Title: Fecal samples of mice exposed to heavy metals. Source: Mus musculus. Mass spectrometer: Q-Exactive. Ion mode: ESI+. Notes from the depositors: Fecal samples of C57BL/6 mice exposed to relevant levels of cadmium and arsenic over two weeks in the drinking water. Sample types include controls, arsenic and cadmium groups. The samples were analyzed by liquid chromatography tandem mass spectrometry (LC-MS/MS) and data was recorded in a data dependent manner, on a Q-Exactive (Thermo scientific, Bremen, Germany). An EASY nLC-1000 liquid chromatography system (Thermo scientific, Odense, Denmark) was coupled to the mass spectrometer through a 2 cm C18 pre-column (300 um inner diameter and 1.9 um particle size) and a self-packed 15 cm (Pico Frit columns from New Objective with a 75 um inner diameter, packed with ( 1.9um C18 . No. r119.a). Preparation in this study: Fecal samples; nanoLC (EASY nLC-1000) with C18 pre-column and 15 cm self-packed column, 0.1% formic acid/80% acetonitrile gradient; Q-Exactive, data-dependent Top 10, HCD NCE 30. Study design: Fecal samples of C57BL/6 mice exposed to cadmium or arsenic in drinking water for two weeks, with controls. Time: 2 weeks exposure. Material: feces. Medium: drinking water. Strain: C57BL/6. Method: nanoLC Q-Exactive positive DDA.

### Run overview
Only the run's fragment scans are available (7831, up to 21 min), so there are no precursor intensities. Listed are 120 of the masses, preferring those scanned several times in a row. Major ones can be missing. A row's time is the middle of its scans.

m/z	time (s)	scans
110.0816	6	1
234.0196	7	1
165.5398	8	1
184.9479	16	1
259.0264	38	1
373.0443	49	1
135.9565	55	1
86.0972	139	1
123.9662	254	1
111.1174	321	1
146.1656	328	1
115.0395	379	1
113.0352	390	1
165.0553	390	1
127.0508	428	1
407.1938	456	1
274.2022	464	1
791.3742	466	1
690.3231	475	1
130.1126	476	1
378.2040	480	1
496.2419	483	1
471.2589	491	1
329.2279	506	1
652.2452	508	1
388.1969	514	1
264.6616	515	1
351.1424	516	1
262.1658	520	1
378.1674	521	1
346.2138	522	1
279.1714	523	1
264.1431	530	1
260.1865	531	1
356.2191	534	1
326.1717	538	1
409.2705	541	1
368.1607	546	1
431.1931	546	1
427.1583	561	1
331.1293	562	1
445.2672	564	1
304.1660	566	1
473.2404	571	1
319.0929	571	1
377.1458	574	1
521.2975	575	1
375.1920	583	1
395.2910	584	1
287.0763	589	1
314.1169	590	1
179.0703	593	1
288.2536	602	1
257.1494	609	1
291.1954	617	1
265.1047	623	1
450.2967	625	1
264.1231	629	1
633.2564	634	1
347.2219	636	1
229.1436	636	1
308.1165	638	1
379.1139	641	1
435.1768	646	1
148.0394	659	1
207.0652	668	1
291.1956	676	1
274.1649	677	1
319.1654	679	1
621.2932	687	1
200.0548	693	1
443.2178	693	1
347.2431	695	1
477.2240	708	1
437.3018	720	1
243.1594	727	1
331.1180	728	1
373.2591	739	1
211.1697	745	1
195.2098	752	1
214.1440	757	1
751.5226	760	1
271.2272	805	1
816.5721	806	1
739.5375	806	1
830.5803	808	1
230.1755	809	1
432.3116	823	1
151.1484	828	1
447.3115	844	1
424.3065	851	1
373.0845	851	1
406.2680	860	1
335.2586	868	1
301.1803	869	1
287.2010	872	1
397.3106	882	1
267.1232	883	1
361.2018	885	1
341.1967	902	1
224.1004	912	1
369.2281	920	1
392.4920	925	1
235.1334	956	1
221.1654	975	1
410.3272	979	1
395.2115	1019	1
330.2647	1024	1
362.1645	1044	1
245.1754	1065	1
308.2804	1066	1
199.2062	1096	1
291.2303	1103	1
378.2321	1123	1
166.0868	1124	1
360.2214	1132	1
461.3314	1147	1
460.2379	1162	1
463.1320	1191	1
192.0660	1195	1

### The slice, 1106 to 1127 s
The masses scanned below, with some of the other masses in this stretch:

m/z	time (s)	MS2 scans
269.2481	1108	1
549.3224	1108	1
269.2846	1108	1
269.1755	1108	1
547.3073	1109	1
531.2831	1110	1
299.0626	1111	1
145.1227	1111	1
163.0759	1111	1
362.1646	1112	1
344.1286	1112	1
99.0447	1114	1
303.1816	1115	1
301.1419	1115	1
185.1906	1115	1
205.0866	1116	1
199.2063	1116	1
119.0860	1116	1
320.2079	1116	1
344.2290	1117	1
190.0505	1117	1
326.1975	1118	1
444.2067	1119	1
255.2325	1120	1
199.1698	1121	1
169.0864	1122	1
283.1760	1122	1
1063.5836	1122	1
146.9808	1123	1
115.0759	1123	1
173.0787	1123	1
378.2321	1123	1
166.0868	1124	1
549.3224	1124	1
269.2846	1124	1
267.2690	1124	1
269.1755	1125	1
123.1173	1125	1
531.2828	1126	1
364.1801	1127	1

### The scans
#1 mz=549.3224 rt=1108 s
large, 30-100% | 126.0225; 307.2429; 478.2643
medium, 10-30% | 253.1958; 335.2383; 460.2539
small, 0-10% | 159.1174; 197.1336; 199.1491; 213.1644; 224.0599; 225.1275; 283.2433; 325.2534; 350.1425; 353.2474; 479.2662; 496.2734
Likely formula C26H45NO8S ([M+NH4]+, ion C26H49N2O8S+).
Structure candidates for C26H45NO8S [M+NH4]+, most likely first: 0.27 CC(CC(O)C(=O)NCCS(=O)(=O)O)C1CCC2C3C(O)CC4CC(O)CCC4(C)C3CC(O)C12C; 0.06 CC(CC(O)C(=O)NCCS(=O)(=O)O)C1CC(O)C2C3C(O)CC4CC(O)CCC4(C)C3CCC12C; 0.67 none of these
Peak assignments: 496.2734 = C26H42NO6S+ (2 H2O + NH3 lost); 478.2643 = C26H40NO5S+; 460.2539 = C26H38NO4S+; 325.2534 = C23H33O+; 283.2433 = C21H31+; 253.1958 = C19H25+; 224.0599 = C7H14NO5S+; 213.1644 = C16H21+; 199.1491 = C15H19+; 197.1336 = C15H17+; 159.1174 = C12H15+; 126.0225 = C2H8NO3S+

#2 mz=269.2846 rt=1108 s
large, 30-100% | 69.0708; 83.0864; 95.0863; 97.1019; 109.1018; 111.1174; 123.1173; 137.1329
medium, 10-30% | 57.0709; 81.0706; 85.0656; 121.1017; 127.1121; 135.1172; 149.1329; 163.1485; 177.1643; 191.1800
Likely formula C18H36O ([M+H]+, ion C18H37O+).
Peak assignments: 137.1329 = C10H17+; 127.1121 = C8H15O+ (C10H22 lost); 123.1173 = C9H15+; 111.1174 = C8H15+ (C10H22O lost); 109.1018 = C8H13+; 97.1019 = C7H13+ (C11H24O lost); 95.0863 = C7H11+; 85.0656 = C5H9O+ (C13H28 lost); 83.0864 = C6H11+ (C12H26O lost); 81.0706 = C6H9+; 69.0708 = C5H9+; 57.0709 = C4H9+

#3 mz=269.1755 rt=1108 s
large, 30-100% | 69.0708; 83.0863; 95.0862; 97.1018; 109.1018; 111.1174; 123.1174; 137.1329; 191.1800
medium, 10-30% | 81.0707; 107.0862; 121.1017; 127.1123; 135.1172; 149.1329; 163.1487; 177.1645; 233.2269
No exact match. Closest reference: 3-methylidene-4-[(E)-3-methyl-4-(4-methyl-5-oxooxolan-2-yl)but-2-enyl]oxolan-2-one, C=C1C(=O)OCC1CC=C(C)CC1CC(C)C(=O)O1 ([M+H]+ 265.1434), shifted by +4.0313 (+H4). Formula C15H24O4, [M+H]+. The scaffold is a hypothesis.
Peak assignments: 177.1645 = C13H21+ (C2H4O4 lost); 149.1329 = C11H17+ (C4H8O4 lost); 137.1329 = C10H17+ (C5H8O4 lost); 135.1172 = C10H15+ (C5H10O4 lost); 127.1123 = C8H15O+ (C7H10O3 lost); 123.1174 = C9H15+ (C6H10O4 lost); 121.1017 = C9H13+ (C6H12O4 lost); 111.1174 = C8H15+ (C7H10O4 lost); 109.1018 = C8H13+ (C7H12O4 lost); 107.0862 = C8H11+ (C7H14O4 lost); 97.1018 = C7H13+ (C8H12O4 lost); 95.0862 = C7H11+ (C8H14O4 lost); 83.0863 = C6H11+ (C9H14O4 lost); 81.0707 = C6H9+ (C9H16O4 lost); 69.0708 = C5H9+

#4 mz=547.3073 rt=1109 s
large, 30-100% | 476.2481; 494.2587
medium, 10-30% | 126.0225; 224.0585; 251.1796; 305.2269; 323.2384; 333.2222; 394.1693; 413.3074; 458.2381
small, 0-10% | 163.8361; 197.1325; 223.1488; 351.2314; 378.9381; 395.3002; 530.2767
Likely formula C26H43NO8S ([M+NH4]+, ion C26H47N2O8S+).
Peak assignments: 494.2587 = C26H40NO6S+ (2 H2O + NH3 lost); 476.2481 = C26H38NO5S+; 458.2381 = C26H36NO4S+; 224.0585 = C13H8N2O2+•; 126.0225 = C2H8NO3S+

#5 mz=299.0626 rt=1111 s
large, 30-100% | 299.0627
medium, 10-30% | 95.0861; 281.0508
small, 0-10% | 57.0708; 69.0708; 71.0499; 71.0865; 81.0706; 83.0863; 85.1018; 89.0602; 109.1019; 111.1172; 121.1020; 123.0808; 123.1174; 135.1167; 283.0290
Fragments with one fitting formula: 95.0861 C7H11+, 89.0602 C4H9O2+, 85.1018 C6H13+, 83.0863 C6H11+, 81.0706 C6H9+, 71.0865 C5H11+, 71.0499 C4H7O+, 69.0708 C5H9+, 57.0708 C4H9+. Commonly read as 89.0602 (polyethylene glycol unit), though other structures fit. No formula scored well. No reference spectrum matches.

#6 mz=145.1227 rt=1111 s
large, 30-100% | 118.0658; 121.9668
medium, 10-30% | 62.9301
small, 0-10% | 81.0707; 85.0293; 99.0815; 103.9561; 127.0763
Likely formula C8H16O2 ([M+H]+, ion C8H17O2+). Much of the strong signal is not assigned to this ion.

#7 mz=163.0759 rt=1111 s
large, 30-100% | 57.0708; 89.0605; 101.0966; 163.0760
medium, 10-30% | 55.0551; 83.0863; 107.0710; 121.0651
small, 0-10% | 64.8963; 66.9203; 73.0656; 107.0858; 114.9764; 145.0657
The ion is C10H11O2+.

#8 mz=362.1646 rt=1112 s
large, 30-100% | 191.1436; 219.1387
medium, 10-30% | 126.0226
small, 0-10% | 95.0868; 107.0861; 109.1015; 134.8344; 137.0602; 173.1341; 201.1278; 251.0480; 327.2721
The ion is C16H28NO6S+.
Peak assignments: 219.1387 = C14H19O2+; 201.1278 = C14H17O+; 191.1436 = C13H19O+ (C3H9NO5S lost); 173.1341 = C13H17+; 137.0602 = C8H9O2+; 126.0226 = C2H8NO3S+; 109.1015 = C8H13+; 107.0861 = C8H11+; 95.0868 = C7H11+

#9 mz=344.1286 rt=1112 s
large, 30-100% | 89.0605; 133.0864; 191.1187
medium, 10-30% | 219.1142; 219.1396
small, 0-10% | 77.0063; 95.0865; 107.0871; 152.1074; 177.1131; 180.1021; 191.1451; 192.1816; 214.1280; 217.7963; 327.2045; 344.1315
Fragments with one fitting formula: 89.0605 C4H9O2+. Commonly read as 89.0605 (polyethylene glycol unit), though other structures fit. Formula candidates: C14H22N3O5S+ 0.32. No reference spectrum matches.

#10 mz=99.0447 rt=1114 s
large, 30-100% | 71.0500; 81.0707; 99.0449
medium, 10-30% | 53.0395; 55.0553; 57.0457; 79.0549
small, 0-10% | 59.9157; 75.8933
Best ion formula, uncertain: C5H7O2+. This scan alone may not settle the call.

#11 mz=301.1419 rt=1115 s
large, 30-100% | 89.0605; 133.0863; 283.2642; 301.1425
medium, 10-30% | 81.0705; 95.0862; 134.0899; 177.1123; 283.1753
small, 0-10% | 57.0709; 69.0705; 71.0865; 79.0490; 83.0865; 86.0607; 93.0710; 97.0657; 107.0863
[M+Na]+ of C16H22O4; a weak lead is Dibutyl phthalate, CCCCOC(=O)c1ccccc1C(=O)OCCCC or something close to it. Likely class: Benzene and substituted derivatives. Another ion of the same compound would help confirm this.
Peak assignments: 301.1425 = precursor; 107.0863 = C8H11+ (C8H11NaO4 lost); 97.0657 = C6H9O+; 95.0862 = C7H11+; 93.0710 = C7H9+; 83.0865 = C6H11+; 81.0705 = C6H9+; 71.0865 = C5H11+; 69.0705 = C5H9+; 57.0709 = C4H9+

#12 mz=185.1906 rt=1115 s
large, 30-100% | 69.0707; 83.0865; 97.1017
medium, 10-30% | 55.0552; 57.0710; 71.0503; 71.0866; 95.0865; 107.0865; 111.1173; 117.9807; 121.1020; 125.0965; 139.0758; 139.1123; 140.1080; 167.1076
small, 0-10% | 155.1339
Likely formula C12H24O ([M+H]+, ion C12H25O+).
Peak assignments: 111.1173 = C8H15+ (C4H10O lost); 97.1017 = C7H13+ (C5H12O lost); 95.0865 = C7H11+; 83.0865 = C6H11+ (C6H14O lost); 71.0866 = C5H11+ (C7H14O lost); 71.0503 = C4H7O+ (C8H18 lost); 69.0707 = C5H9+ (C7H16O lost); 57.0710 = C4H9+ (C8H16O lost); 55.0552 = C4H7+ (C8H18O lost)

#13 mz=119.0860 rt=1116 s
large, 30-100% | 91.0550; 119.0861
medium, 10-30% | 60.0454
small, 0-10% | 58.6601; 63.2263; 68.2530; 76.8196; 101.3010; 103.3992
The ion is C9H11+. This scan alone may not settle the call.
Peak assignments: 119.0861 = precursor; 91.0550 = C7H7+ (C2H4 lost)

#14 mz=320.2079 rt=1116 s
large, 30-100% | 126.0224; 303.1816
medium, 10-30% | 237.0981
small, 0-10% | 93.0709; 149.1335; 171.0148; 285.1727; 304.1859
Losses from the precursor: NH3 to 303.1816. No formula scored well. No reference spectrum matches.

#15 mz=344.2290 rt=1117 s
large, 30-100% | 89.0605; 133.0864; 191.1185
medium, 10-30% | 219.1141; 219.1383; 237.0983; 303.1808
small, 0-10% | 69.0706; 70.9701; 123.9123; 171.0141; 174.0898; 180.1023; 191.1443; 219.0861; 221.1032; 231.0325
The ion is C14H34NO8+. Much of the strong signal is not assigned to this ion.

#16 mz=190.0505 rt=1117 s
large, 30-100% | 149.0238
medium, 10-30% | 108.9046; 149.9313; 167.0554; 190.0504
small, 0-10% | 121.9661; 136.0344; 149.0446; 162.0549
Best ion formula, uncertain: C10H8NO3+. Another ion of the same compound would help confirm this.
Peak assignments: 190.0504 = precursor; 162.0549 = C9H8NO2+ (CO lost); 149.0238 = C8H5O3+ (C2H3N lost)

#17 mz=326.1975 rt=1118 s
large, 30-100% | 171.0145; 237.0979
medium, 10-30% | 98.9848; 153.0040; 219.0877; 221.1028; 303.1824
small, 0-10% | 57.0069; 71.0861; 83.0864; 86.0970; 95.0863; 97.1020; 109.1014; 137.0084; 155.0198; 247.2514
Fragments with one fitting formula: 109.1014 C8H13+, 83.0864 C6H11+. No formula scored well. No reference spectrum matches.

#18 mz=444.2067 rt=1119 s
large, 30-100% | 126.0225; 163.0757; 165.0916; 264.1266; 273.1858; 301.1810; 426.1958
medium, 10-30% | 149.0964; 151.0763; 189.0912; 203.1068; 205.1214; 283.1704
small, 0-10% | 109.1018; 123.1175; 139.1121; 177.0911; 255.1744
Likely formula C21H33NO7S ([M+H]+, ion C21H34NO7S+).
Peak assignments: 426.1958 = C21H32NO6S+ (H2O lost); 301.1810 = C19H25O3+; 283.1704 = C19H23O2+; 273.1858 = C18H25O2+ (C3H9NO5S lost); 264.1266 = C11H22NO4S+ (C10H12O3 lost); 255.1744 = C18H23O+; 203.1068 = C13H15O2+; 189.0912 = C12H13O2+; 177.0911 = C11H13O2+; 165.0916 = C10H13O2+; 163.0757 = C10H11O2+; 151.0763 = C9H11O2+; 149.0964 = C10H13O+; 139.1121 = C9H15O+; 126.0225 = C2H8NO3S+; 123.1175 = C9H15+; 109.1018 = C8H13+

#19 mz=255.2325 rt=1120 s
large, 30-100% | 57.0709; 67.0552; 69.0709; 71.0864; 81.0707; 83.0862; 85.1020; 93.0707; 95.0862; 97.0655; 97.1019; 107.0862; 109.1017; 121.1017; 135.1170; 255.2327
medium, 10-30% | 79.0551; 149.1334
The ion is C16H31O2+. Likely class: Fatty Acyls.
Peak assignments: 255.2327 = precursor; 135.1170 = C10H15+; 121.1017 = C9H13+; 109.1017 = C8H13+ (C8H18O2 lost); 107.0862 = C8H11+; 97.1019 = C7H13+ (C9H18O2 lost); 97.0655 = C6H9O+ (C10H22O lost); 95.0862 = C7H11+ (C9H20O2 lost); 93.0707 = C7H9+; 85.1020 = C6H13+ (C10H18O2 lost); 83.0862 = C6H11+ (C10H20O2 lost); 81.0707 = C6H9+ (C10H22O2 lost); 79.0551 = C6H7+; 71.0864 = C5H11+ (C11H20O2 lost); 69.0709 = C5H9+ (C11H22O2 lost); 67.0552 = C5H7+ (C11H24O2 lost); 57.0709 = C4H9+ (C12H22O2 lost)

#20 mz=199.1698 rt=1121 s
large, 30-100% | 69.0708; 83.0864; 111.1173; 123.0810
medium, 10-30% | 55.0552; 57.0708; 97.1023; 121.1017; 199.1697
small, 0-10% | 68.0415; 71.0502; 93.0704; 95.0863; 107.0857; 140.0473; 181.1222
Likely formula C12H22O2 ([M+H]+, ion C12H23O2+).
Structure candidates for C12H22O2 [M+H]+, most likely first: 0.06 5-Dodecanolide, CCCCCCCC1CCCC(=O)O1; 0.04 oct-7-enyl 2-methylpropanoate, C=CCCCCCCOC(=O)C(C)C; 0.90 none of these
Peak assignments: 199.1697 = precursor; 121.1017 = C9H13+; 111.1173 = C8H15+ (C4H8O2 lost); 107.0857 = C8H11+; 97.1023 = C7H13+ (C5H10O2 lost); 95.0863 = C7H11+ (C5H12O2 lost); 93.0704 = C7H9+; 83.0864 = C6H11+ (C6H12O2 lost); 71.0502 = C4H7O+ (C8H16O lost); 69.0708 = C5H9+ (C7H14O2 lost); 57.0708 = C4H9+ (C8H14O2 lost); 55.0552 = C4H7+ (C8H16O2 lost)

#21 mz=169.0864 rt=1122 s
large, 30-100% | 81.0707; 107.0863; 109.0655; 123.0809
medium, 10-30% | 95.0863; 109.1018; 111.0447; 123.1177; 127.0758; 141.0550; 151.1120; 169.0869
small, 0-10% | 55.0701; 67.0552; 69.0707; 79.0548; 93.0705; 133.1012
The ion is C9H13O3+.
Peak assignments: 169.0869 = precursor; 141.0550 = C7H9O3+ (C2H4 lost); 127.0758 = C7H11O2+ (C2H2O lost); 123.0809 = C8H11O+ (CH2O2 lost); 111.0447 = C6H7O2+ (C3H6O lost); 109.0655 = C7H9O+ (C2H4O2 lost); 107.0863 = C8H11+ (CH2O3 lost); 95.0863 = C7H11+ (C2H2O3 lost); 93.0705 = C7H9+ (C2H4O3 lost); 81.0707 = C6H9+ (C3H4O3 lost); 79.0548 = C6H7+ (C3H6O3 lost); 69.0707 = C5H9+ (C4H4O3 lost); 67.0552 = C5H7+ (C4H6O3 lost)

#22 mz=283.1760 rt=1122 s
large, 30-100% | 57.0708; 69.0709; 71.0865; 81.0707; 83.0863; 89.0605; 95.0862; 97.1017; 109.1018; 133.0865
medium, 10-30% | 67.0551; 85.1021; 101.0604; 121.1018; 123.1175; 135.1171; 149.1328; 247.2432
Likely formula C12H26O7 ([M+H]+, ion C12H27O7+).
Structure candidates for C12H26O7 [M+H]+, most likely first: 0.29 Hexaethylene glycol, OCCOCCOCCOCCOCCOCCO; 0.71 none of these
Peak assignments: 149.1328 = C11H17+; 135.1171 = C10H15+; 133.0865 = C6H13O3+ (C6H14O4 lost); 123.1175 = C9H15+; 121.1018 = C9H13+; 109.1018 = C8H13+; 101.0604 = C5H9O2+; 97.1017 = C7H13+; 95.0862 = C7H11+; 89.0605 = C4H9O2+ (C8H18O5 lost); 85.1021 = C6H13+ (C6H14O7 lost); 83.0863 = C6H11+; 81.0707 = C6H9+; 71.0865 = C5H11+; 69.0709 = C5H9+; 67.0551 = C5H7+; 57.0708 = C4H9+

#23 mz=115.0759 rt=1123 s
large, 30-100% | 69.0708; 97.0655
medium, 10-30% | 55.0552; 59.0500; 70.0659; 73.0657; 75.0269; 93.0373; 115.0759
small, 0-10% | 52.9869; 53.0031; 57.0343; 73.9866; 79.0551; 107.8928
Best formula C6H10O2 as [M+H]+; not identified further.
Peak assignments: 115.0759 = precursor; 97.0655 = C6H9O+ (H2O lost); 73.0657 = C4H9O+ (C2H2O lost); 69.0708 = C5H9+ (CH2O2 lost); 59.0500 = C3H7O+ (C3H4O lost); 57.0343 = C3H5O+ (C3H6O lost); 55.0552 = C4H7+ (C2H4O2 lost)

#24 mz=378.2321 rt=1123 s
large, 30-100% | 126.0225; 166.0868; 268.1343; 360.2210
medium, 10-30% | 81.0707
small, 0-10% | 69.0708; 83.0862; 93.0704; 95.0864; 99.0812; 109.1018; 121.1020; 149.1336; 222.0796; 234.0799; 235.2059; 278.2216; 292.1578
Best ion formula, uncertain: C18H36NO5S+.
Peak assignments: 360.2210 = C18H34NO4S+ (H2O lost); 292.1578 = C13H26NO4S+ (C5H10O lost); 235.2059 = C16H27O+; 234.0799 = C9H16NO4S+ (C9H20O lost); 222.0796 = C8H16NO4S+ (C10H20O lost); 166.0868 = C9H12NO2+; 149.1336 = C11H17+; 126.0225 = C2H8NO3S+; 121.1020 = C9H13+; 109.1018 = C8H13+; 99.0812 = C6H11O+; 95.0864 = C7H11+; 93.0704 = C7H9+; 83.0862 = C6H11+; 81.0707 = C6H9+; 69.0708 = C5H9+

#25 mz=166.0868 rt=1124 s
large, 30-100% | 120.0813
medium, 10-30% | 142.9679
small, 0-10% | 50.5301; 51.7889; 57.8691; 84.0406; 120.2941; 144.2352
Likely formula C9H11NO2 ([M+H]+, ion C9H12NO2+).
Structure candidates for C9H11NO2 [M+H]+, most likely first: 0.30 Phenylalanine, NC(Cc1ccccc1)C(=O)O; 0.70 none of these
Peak assignments: 120.0813 = C8H10N+ (CH2O2 lost)

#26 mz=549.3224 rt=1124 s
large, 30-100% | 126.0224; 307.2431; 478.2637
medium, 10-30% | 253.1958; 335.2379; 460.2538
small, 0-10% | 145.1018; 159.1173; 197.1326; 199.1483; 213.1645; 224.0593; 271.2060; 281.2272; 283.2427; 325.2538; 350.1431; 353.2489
Likely formula C26H45NO8S ([M+NH4]+, ion C26H49N2O8S+). Likely class: Steroids and steroid derivatives.
Structure candidates for C26H45NO8S [M+NH4]+, most likely first: 0.27 CC(CC(O)C(=O)NCCS(=O)(=O)O)C1CCC2C3C(O)CC4CC(O)CCC4(C)C3CC(O)C12C; 0.06 CC(CC(O)C(=O)NCCS(=O)(=O)O)C1CC(O)C2C3C(O)CC4CC(O)CCC4(C)C3CCC12C; 0.67 none of these
Peak assignments: 478.2637 = C26H40NO5S+; 460.2538 = C26H38NO4S+; 325.2538 = C23H33O+; 283.2427 = C21H31+; 271.2060 = C19H27O+; 253.1958 = C19H25+; 224.0593 = C7H14NO5S+; 213.1645 = C16H21+; 199.1483 = C15H19+; 197.1326 = C15H17+; 159.1173 = C12H15+; 126.0224 = C2H8NO3S+

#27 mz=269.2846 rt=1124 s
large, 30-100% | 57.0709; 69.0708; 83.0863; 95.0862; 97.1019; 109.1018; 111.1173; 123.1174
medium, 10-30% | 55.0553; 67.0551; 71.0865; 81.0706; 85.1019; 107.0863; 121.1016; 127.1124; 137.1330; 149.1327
Likely formula C18H36O ([M+H]+, ion C18H37O+).
Peak assignments: 137.1330 = C10H17+; 127.1124 = C8H15O+ (C10H22 lost); 123.1174 = C9H15+; 111.1173 = C8H15+ (C10H22O lost); 109.1018 = C8H13+; 97.1019 = C7H13+ (C11H24O lost); 95.0862 = C7H11+; 85.1019 = C6H13+ (C12H24O lost); 83.0863 = C6H11+ (C12H26O lost); 81.0706 = C6H9+; 71.0865 = C5H11+ (C13H26O lost); 69.0708 = C5H9+; 67.0551 = C5H7+; 57.0709 = C4H9+; 55.0553 = C4H7+

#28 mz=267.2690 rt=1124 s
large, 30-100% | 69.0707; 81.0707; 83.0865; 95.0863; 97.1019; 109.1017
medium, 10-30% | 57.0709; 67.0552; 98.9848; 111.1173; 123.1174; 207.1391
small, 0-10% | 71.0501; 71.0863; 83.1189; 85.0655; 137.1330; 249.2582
Tentatively the lipid FOH 18:2 (C18H34O, [M+H]+).
Peak assignments: 249.2582 = C18H33+ (H2O lost); 137.1330 = C10H17+ (C8H18O lost); 123.1174 = C9H15+ (C9H20O lost); 111.1173 = C8H15+ (C10H20O lost); 109.1017 = C8H13+ (C10H22O lost); 97.1019 = C7H13+ (C11H22O lost); 95.0863 = C7H11+ (C11H24O lost); 85.0655 = C5H9O+ (C13H26 lost); 83.0865 = C6H11+ (C12H24O lost); 81.0707 = C6H9+ (C12H26O lost); 71.0863 = C5H11+ (C13H24O lost); 71.0501 = C4H7O+ (C14H28 lost); 69.0707 = C5H9+ (C13H26O lost); 67.0552 = C5H7+; 57.0709 = C4H9+

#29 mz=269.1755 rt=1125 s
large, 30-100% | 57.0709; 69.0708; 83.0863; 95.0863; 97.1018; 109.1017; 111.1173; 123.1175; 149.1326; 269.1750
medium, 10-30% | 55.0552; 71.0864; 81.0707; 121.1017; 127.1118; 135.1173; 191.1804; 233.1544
The ion is C15H25O4+.
Peak assignments: 269.1750 = precursor; 233.1544 = C15H21O2+ (2 H2O lost); 191.1804 = C14H23+ (CH2O4 lost); 149.1326 = C11H17+ (C4H8O4 lost); 135.1173 = C10H15+ (C5H10O4 lost); 127.1118 = C8H15O+ (C7H10O3 lost); 123.1175 = C9H15+ (C6H10O4 lost); 121.1017 = C9H13+ (C6H12O4 lost); 111.1173 = C8H15+ (C7H10O4 lost); 109.1017 = C8H13+ (C7H12O4 lost); 97.1018 = C7H13+ (C8H12O4 lost); 95.0863 = C7H11+ (C8H14O4 lost); 83.0863 = C6H11+ (C9H14O4 lost); 81.0707 = C6H9+ (C9H16O4 lost); 71.0864 = C5H11+ (C10H14O4 lost); 69.0708 = C5H9+; 57.0709 = C4H9+; 55.0552 = C4H7+

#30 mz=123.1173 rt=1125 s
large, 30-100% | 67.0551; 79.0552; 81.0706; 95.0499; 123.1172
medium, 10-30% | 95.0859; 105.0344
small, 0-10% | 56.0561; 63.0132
The ion is C9H15+.
Peak assignments: 123.1172 = precursor; 95.0859 = C7H11+ (C2H4 lost); 81.0706 = C6H9+ (C3H6 lost); 79.0552 = C6H7+ (C3H8 lost); 67.0551 = C5H7+ (C4H8 lost)

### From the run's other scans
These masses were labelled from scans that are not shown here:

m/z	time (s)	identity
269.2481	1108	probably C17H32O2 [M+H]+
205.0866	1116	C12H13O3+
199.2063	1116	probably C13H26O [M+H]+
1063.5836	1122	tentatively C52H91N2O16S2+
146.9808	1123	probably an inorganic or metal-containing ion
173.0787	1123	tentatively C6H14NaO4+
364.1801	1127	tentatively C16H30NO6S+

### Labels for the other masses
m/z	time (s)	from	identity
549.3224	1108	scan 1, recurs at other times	probably C26H45NO8S [M+NH4]+ (perhaps background, or a peak's tail)
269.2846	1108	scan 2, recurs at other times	probably C18H36O [M+H]+ (perhaps background, or a peak's tail)
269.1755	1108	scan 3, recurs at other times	probably C15H24O4 [M+H]+ (perhaps background, or a peak's tail)
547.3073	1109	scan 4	probably C26H43NO8S [M+NH4]+
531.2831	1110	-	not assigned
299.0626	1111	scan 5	not assigned
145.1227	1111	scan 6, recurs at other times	probably C8H16O2 [M+H]+ (the spectrum may be mixed) (perhaps background, or a peak's tail)
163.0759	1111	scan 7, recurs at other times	probably C10H11O2+ (perhaps background, or a peak's tail)
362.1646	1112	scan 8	C16H28NO6S+
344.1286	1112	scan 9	not assigned
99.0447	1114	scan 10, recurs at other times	tentatively C5H7O2+ (perhaps background, or a peak's tail)
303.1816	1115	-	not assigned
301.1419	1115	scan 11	tentatively Dibutyl phthalate or an isomer, C16H22O4 [M+Na]+, usually a lab contaminant
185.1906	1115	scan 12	probably C12H24O [M+H]+
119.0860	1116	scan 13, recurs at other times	probably C9H11+ (perhaps background, or a peak's tail)
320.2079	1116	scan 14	not assigned
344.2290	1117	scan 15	probably C14H34NO8+ (the spectrum may be mixed)
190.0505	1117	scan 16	tentatively C10H8NO3+
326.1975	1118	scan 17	not assigned
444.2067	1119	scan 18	probably C21H33NO7S [M+H]+
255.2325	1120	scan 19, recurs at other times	C16H31O2+ (perhaps background, or a peak's tail)
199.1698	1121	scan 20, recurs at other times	probably C12H22O2 [M+H]+ (perhaps background, or a peak's tail)
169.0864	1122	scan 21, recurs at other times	C9H13O3+ (perhaps background, or a peak's tail)
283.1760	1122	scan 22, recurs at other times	probably C12H26O7 [M+H]+ (perhaps background, or a peak's tail)
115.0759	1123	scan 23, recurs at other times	probably C6H10O2 [M+H]+ (perhaps background, or a peak's tail)
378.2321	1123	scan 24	tentatively C18H36NO5S+
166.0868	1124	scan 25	probably C9H11NO2 [M+H]+
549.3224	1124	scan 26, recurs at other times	probably C26H45NO8S [M+NH4]+ (perhaps background, or a peak's tail)
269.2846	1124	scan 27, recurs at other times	probably C18H36O [M+H]+ (perhaps background, or a peak's tail)
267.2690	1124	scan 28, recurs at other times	tentatively FOH 18:2, C18H34O [M+H]+ (perhaps background, or a peak's tail)
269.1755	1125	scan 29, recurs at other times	C15H25O4+ (perhaps background, or a peak's tail)
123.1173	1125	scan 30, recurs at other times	C9H15+ (perhaps background, or a peak's tail)
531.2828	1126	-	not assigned